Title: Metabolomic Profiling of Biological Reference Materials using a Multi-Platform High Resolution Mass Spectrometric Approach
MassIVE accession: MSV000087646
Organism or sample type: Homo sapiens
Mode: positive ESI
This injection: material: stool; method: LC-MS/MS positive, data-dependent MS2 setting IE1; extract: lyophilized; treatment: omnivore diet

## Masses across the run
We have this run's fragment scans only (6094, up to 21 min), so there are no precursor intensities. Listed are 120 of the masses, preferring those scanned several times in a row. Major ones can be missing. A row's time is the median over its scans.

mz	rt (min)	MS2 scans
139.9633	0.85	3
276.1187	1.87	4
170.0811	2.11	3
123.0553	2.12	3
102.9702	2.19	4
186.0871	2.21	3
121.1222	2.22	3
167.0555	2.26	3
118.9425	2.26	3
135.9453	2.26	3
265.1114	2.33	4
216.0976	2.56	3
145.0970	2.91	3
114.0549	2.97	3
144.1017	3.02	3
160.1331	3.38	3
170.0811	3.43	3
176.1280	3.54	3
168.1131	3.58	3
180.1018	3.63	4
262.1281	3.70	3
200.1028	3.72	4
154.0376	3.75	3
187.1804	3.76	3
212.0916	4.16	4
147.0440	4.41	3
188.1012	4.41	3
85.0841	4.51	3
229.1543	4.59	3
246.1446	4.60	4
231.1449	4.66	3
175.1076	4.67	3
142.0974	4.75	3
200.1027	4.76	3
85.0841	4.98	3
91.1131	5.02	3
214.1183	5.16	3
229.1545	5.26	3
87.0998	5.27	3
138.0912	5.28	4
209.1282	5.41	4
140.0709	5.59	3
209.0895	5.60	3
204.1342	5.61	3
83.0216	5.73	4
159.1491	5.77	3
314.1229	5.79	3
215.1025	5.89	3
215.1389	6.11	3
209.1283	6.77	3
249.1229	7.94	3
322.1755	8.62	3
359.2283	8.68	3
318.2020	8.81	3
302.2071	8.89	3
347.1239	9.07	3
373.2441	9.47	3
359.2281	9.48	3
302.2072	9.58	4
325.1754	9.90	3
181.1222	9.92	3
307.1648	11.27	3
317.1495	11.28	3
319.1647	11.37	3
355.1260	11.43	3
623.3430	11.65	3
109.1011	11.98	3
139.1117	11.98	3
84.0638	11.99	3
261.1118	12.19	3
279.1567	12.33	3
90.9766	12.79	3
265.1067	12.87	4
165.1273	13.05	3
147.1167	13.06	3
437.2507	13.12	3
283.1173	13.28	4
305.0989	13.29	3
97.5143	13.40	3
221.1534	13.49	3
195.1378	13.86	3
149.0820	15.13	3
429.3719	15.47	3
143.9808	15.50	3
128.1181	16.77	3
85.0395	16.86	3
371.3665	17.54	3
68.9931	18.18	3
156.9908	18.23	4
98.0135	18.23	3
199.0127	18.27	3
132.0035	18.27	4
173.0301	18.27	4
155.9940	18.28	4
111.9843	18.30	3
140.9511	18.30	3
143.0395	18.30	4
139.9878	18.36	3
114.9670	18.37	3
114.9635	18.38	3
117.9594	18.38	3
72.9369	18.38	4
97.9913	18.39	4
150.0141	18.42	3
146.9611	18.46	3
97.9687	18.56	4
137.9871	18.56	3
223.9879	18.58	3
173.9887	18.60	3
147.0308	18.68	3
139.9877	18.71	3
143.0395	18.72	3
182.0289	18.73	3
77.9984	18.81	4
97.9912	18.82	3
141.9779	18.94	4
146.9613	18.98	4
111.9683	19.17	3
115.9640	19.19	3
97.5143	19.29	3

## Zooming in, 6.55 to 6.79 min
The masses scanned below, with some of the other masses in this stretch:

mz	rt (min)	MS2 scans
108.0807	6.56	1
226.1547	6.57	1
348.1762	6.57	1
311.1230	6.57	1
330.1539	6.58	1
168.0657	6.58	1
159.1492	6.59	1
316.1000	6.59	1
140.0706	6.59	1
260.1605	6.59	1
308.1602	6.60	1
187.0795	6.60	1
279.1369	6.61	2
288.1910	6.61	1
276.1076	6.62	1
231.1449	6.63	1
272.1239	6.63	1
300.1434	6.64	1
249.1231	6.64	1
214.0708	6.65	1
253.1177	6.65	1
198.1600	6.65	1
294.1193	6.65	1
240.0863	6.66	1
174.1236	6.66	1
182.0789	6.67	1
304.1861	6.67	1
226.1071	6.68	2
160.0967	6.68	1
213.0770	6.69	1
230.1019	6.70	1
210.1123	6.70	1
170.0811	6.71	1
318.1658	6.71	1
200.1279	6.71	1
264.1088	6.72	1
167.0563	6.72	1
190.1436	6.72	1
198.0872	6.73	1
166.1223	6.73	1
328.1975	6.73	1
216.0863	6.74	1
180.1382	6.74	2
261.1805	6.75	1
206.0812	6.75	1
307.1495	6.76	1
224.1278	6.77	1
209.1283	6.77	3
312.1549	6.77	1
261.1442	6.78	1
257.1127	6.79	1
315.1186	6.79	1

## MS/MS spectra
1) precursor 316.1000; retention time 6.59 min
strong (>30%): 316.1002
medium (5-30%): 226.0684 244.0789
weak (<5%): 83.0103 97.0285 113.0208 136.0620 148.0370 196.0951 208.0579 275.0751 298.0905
Level 2: N-Acetylmuramic Acid | C11H19NO8 | [M+Na]+ | CC(=O)NC1C(O)OC(CO)C(O)C1OC(C)C(=O)O. Class: Organic oxygen compounds / Organooxygen compounds.
Peak formulas, by exact mass: 316.1002: C11H19NNaO8+ precursor; 298.0905: C11H17NNaO7+ (H2O lost); 244.0789: C8H15NNaO6+ (C3H4O2 lost); 226.0684: C8H13NNaO5+ (C3H6O3 lost); 208.0579: C8H11NNaO4+; 148.0370: C6H7NNaO2+; 113.0208: C3H6NaO3+; 83.0103: C2H4NaO2+

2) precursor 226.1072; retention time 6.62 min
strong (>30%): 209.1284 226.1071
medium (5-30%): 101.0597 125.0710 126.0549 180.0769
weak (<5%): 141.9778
Tentative composition C11H16NO4+. Another ion of the same compound would help confirm this.

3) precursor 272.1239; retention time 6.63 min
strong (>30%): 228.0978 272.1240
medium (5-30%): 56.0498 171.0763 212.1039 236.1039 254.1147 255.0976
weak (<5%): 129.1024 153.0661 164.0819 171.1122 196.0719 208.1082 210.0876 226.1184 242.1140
Ion formula C11H18N3O5+; adduct and structure open. Class: Carboxylic acids and derivatives.
Peak formulas, by exact mass: 272.1240: C11H18N3O5+ precursor; 255.0976: C11H15N2O5+ (NH3 lost); 242.1140: C10H16N3O4+ (CH2O lost); 228.0978: C9H14N3O4+ (C2H4O lost); 226.1184: C10H16N3O3+ (CH2O2 lost); 210.0876: C9H12N3O3+ (C2H6O2 lost); 208.1082: C10H14N3O2+ (CH2O2 + H2O lost); 196.0719: C8H10N3O3+ (C3H8O2 lost); 171.1122: C8H15N2O2+; 171.0763: C7H11N2O3+; 164.0819: C8H10N3O+; 153.0661: C7H9N2O2+; 129.1024: C6H13N2O+; 56.0498: C3H6N+

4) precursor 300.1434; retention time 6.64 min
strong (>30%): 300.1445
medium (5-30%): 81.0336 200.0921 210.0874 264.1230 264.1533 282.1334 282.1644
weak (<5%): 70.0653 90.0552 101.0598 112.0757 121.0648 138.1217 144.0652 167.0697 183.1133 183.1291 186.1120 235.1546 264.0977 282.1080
Tentative composition C14H22NO6+. The call may need more than this one scan.
Peak formulas, by exact mass: 300.1445: C14H22NO6+ precursor; 282.1334: C14H20NO5+ (H2O lost); 264.1230: C14H18NO4+ (2 H2O lost); 200.0921: C9H14NO4+; 186.1120: C9H16NO3+; 167.0697: C9H11O3+; 144.0652: C6H10NO3+; 121.0648: C8H9O+; 112.0757: C6H10NO+; 101.0598: C5H9O2+; 90.0552: C3H8NO2+; 81.0336: C5H5O+; 70.0653: C4H8N+

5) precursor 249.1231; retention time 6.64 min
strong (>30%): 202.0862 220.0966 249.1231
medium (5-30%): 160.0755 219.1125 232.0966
Likely formula C13H16N2O3 ([M+H]+, ion C13H17N2O3+).
Peak formulas, by exact mass: 249.1231: C13H17N2O3+ precursor; 232.0966: C13H14NO3+ (NH3 lost); 220.0966: C12H14NO3+ (CH3N lost); 219.1125: C12H15N2O2+ (CH2O lost); 202.0862: C12H12NO2+ (CH5NO lost); 160.0755: C10H10NO+ (C3H7NO2 lost)

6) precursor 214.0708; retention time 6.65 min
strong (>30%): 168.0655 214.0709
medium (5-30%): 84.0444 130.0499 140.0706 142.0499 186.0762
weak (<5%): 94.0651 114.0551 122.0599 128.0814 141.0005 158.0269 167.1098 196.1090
Ion formula C9H12NO5+; adduct and structure open. Class: Carboxylic acids and derivatives.
Peak formulas, by exact mass: 214.0709: C9H12NO5+ precursor; 186.0762: C8H12NO4+ (CO lost); 168.0655: C8H10NO3+ (CH2O2 lost); 142.0499: C6H8NO3+ (C3H4O2 lost); 140.0706: C7H10NO2+ (C2H2O3 lost); 130.0499: C5H8NO3+ (C4H4O2 lost); 122.0599: C7H8NO+ (C2H4O4 lost); 114.0551: C5H8NO2+; 94.0651: C6H8N+; 84.0444: C4H6NO+

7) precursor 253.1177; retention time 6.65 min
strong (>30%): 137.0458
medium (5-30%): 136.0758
Low-mass fragments fit 136.0758 C8H10NO+. Formula: undetermined. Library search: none.

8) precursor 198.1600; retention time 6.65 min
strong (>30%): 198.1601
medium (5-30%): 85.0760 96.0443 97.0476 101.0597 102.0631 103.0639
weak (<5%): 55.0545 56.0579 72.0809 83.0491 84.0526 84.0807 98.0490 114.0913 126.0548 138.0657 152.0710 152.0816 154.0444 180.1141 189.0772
Tentative composition C10H20N3O+.
Peak formulas, by exact mass: 198.1601: C10H20N3O+ precursor; 114.0913: C6H12NO+ (C4H8N2 lost); 96.0443: C5H6NO+; 85.0760: C4H9N2+; 84.0807: C5H10N+; 83.0491: C5H7O+; 72.0809: C4H10N+; 55.0545: C4H7+

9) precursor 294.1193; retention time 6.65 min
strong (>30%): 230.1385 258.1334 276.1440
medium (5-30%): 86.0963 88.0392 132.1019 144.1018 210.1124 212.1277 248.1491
Comes out with scan 1, and the two masses fit one molecule, C11H19NO8, as [M+Na]+ there and [M+H]+ here. That would make the ion C11H20NO8+.

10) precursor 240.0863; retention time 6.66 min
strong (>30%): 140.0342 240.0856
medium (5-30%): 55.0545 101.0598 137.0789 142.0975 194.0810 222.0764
Likely formula C11H13NO5 ([M+H]+, ion C11H14NO5+). Class: Pyridines and derivatives.
Peak formulas, by exact mass: 240.0856: C11H14NO5+ precursor; 222.0764: C11H12NO4+ (H2O lost); 194.0810: C10H12NO3+ (CH2O2 lost); 140.0342: C6H6NO3+; 101.0598: C5H9O2+; 55.0545: C4H7+

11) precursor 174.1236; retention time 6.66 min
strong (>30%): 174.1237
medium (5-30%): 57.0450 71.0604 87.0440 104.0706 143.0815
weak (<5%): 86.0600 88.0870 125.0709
Likely formula C7H15N3O2 ([M+H]+, ion C7H16N3O2+). Class: Carboxylic acids and derivatives.
Candidates for C7H15N3O2 [M+H]+, with the chance of each: CN=C(NC)NCCCC(=O)O (in silico) 0.21; other 0.79
Peak formulas, by exact mass: 174.1237: C7H16N3O2+ precursor; 143.0815: C6H11N2O2+ (CH5N lost); 125.0709: C6H9N2O+; 104.0706: C4H10NO2+ (C3H6N2 lost); 88.0870: C3H10N3+ (C4H6O2 lost); 87.0440: C4H7O2+ (C3H9N3 lost); 86.0600: C4H8NO+ (C3H8N2O lost); 71.0604: C3H7N2+; 57.0450: C2H5N2+

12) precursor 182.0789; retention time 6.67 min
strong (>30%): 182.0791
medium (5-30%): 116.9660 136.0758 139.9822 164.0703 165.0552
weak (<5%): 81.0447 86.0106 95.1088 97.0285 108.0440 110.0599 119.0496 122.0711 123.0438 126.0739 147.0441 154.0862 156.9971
Ion formula C7H13NNaO3+; adduct and structure open. Another ion of the same compound would help confirm this.

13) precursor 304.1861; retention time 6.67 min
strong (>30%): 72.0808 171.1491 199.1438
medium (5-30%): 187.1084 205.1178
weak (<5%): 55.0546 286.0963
[M+H]+ of C13H25N3O5; a weak lead is Val-Val-Ser, CC(C)C(N)C(=O)NC(C(=O)NC(CO)C(=O)O)C(C)C or something close to it. Class: Polypeptides.
Peak formulas, by exact mass: 205.1178: C8H17N2O4+ (C5H9NO lost); 199.1438: C10H19N2O2+; 187.1084: C8H15N2O3+; 171.1491: C9H19N2O+; 72.0808: C4H10N+; 55.0546: C4H7+

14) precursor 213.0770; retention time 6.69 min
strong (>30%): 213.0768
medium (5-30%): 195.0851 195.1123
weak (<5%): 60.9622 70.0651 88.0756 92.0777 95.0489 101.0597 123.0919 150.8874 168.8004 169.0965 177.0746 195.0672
Mass differences fit H2O to 195.0672. Low-mass fragments fit 123.0919 C7H11N2+, 101.0597 C5H9O2+, 95.0489 C6H7O+, 70.0651 C4H8N+. Formula: undetermined. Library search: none.

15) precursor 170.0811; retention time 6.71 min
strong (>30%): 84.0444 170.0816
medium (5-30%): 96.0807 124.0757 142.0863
Ion formula C8H12NO3+; adduct and structure open.
Peak formulas, by exact mass: 170.0816: C8H12NO3+ precursor; 142.0863: C7H12NO2+ (CO lost); 124.0757: C7H10NO+ (CH2O2 lost); 96.0807: C6H10N+ (C2H2O3 lost); 84.0444: C4H6NO+ (C4H6O2 lost)

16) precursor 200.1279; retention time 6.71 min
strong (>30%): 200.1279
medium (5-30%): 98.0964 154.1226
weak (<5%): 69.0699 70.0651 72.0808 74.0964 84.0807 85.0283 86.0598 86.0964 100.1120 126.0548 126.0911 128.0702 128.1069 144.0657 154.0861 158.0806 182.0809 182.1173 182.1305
Ion formula C10H18NO3+; adduct and structure open. A better scan would help confirm this.
Peak formulas, by exact mass: 200.1279: C10H18NO3+ precursor; 182.1173: C10H16NO2+ (H2O lost); 158.0806: C7H12NO3+ (C3H6 lost); 154.1226: C9H16NO+ (CH2O2 lost); 154.0861: C8H12NO2+ (C2H6O lost); 144.0657: C6H10NO3+ (C4H8 lost); 128.1069: C7H14NO+ (C3H4O2 lost); 128.0702: C6H10NO2+ (C4H8O lost); 126.0911: C7H12NO+ (C3H6O2 lost); 126.0548: C6H8NO2+ (C4H10O lost); 100.1120: C6H14N+; 98.0964: C6H12N+; 86.0964: C5H12N+; 86.0598: C4H8NO+; 85.0283: C4H5O2+; 84.0807: C5H10N+; 74.0964: C4H12N+; 72.0808: C4H10N+; 70.0651: C4H8N+; 69.0699: C5H9+

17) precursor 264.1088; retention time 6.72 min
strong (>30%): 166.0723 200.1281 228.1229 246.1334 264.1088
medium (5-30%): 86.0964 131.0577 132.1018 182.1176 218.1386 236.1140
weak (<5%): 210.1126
Low-mass fragments fit 166.0723 C6H8N5O+, 132.1018 C6H14NO2+, 86.0964 C5H12N+. Formula: undetermined. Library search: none.

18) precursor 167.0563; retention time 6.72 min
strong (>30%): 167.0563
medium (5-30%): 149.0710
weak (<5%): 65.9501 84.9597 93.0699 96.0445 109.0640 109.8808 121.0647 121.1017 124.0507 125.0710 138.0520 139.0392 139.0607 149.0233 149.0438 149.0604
Ion formula C6H7N4O2+; adduct and structure open. A better scan would help confirm this.

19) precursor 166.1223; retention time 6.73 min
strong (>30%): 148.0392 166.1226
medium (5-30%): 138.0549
Tentative composition C10H16NO+.

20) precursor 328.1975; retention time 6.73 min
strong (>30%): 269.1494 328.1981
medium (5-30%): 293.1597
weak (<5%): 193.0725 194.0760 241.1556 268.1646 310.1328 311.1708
Tentative composition C14H26N5O4+.
Peak formulas, by exact mass: 328.1981: C14H26N5O4+ precursor; 311.1708: C14H23N4O4+ (NH3 lost); 293.1597: C14H21N4O3+ (H2O + NH3 lost); 269.1494: C13H21N2O4+ (CH5N3 lost); 268.1646: C13H22N3O3+ (CH4N2O lost); 241.1556: C12H21N2O3+ (C2H5N3O lost)

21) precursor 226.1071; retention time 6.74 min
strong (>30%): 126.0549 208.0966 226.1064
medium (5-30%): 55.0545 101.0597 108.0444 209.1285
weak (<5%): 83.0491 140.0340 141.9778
Likely formula C11H15NO4 ([M+H]+, ion C11H16NO4+).
Peak formulas, by exact mass: 226.1064: C11H16NO4+ precursor; 208.0966: C11H14NO3+ (H2O lost); 140.0340: C6H6NO3+ (C5H10O lost); 126.0549: C6H8NO2+; 108.0444: C6H6NO+; 101.0597: C5H9O2+; 83.0491: C5H7O+; 55.0545: C4H7+

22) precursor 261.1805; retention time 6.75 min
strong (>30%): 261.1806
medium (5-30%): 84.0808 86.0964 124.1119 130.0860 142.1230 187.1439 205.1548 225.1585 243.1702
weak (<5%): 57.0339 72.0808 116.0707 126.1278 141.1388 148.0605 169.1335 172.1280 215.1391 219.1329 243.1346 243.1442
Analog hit: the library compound | CC(=O)NC(CCCCNCC(C)O)C(=O)O | [M+H]+ | delta +14.0157 | +CH2. So [M+H]+ of C12H24N2O4. The scaffold is a hypothesis.
Peak formulas, by exact mass: 261.1806: C12H25N2O4+ precursor; 243.1702: C12H23N2O3+ (H2O lost); 205.1548: C9H21N2O3+ (C3H4O lost); 187.1439: C9H19N2O2+ (C3H6O2 lost); 169.1335: C9H17N2O+ (C3H8O3 lost); 142.1230: C8H16NO+; 141.1388: C8H17N2+; 130.0860: C6H12NO2+; 126.1278: C8H16N+; 124.1119: C8H14N+; 86.0964: C5H12N+; 84.0808: C5H10N+; 72.0808: C4H10N+

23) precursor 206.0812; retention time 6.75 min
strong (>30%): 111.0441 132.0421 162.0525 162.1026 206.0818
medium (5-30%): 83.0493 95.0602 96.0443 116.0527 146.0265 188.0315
Tentative composition C11H12NO3+. The call may need more than this one scan.

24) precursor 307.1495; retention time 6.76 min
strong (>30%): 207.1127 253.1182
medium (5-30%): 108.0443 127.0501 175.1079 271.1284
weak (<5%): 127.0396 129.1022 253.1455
Tentative composition C12H23N2O7+. Another ion of the same compound would help confirm this.
Peak formulas, by exact mass: 271.1284: C12H19N2O5+ (2 H2O lost); 253.1182: C12H17N2O4+ (3 H2O lost); 207.1127: C11H15N2O2+; 175.1079: C7H15N2O3+; 129.1022: C6H13N2O+; 127.0501: C5H7N2O2+; 127.0396: C6H7O3+; 108.0443: C6H6NO+

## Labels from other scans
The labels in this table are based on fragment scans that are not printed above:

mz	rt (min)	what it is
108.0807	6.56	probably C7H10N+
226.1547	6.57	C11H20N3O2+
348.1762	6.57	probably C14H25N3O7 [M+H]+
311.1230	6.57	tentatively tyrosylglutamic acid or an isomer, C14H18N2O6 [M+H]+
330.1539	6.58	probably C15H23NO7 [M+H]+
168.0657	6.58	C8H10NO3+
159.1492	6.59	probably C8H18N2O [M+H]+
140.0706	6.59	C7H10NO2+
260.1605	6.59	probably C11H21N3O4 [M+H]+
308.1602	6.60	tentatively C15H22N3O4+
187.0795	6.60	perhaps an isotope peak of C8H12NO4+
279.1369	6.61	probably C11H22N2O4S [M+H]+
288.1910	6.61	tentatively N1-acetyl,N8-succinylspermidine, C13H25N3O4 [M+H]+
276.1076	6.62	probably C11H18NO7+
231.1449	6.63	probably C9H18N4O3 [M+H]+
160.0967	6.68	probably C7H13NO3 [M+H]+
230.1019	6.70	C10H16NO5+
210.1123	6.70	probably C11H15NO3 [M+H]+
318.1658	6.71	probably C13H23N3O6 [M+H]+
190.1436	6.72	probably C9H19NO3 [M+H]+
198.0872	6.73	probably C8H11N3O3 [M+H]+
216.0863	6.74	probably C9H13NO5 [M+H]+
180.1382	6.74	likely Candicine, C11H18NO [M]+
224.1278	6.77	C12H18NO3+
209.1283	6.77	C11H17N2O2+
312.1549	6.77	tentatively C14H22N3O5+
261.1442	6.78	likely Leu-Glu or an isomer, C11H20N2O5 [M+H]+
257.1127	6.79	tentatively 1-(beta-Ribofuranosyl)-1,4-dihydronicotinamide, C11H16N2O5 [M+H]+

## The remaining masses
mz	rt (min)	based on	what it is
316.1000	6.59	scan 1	putatively N-Acetylmuramic Acid, C11H19NO8 [M+Na]+
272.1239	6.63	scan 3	C11H18N3O5+
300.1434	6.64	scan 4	tentatively C14H22NO6+
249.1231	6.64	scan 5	probably C13H16N2O3 [M+H]+
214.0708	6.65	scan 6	C9H12NO5+
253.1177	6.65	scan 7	unknown
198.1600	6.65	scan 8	tentatively C10H20N3O+
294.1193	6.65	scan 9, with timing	probably [M+H]+ of the molecule that gives 316.1000 (putatively N-Acetylmuramic Acid)
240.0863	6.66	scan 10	probably C11H13NO5 [M+H]+
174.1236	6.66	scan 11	probably C7H15N3O2 [M+H]+
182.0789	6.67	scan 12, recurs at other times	probably C7H13NNaO3+ (perhaps background, or a peak's tail)
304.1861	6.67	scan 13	tentatively Val-Val-Ser or an isomer, C13H25N3O5 [M+H]+
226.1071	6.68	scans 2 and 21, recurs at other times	probably C11H15NO4 [M+H]+ (perhaps background, or a peak's tail)
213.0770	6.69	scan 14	unknown
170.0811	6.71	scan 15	C8H12NO3+
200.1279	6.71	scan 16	probably C10H18NO3+
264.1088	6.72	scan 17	unknown
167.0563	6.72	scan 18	probably C6H7N4O2+
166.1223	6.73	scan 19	tentatively C10H16NO+
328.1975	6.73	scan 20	tentatively C14H26N5O4+
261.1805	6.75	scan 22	probably C12H24N2O4 [M+H]+
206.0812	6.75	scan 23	tentatively C11H12NO3+
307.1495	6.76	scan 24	tentatively C12H23N2O7+
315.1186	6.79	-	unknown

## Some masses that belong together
- At 6.59 min, 2 masses probably come from one molecule, putatively N-Acetylmuramic Acid (C11H19NO8): 316.1000 [M+Na]+ and 294.1193 [M+H]+.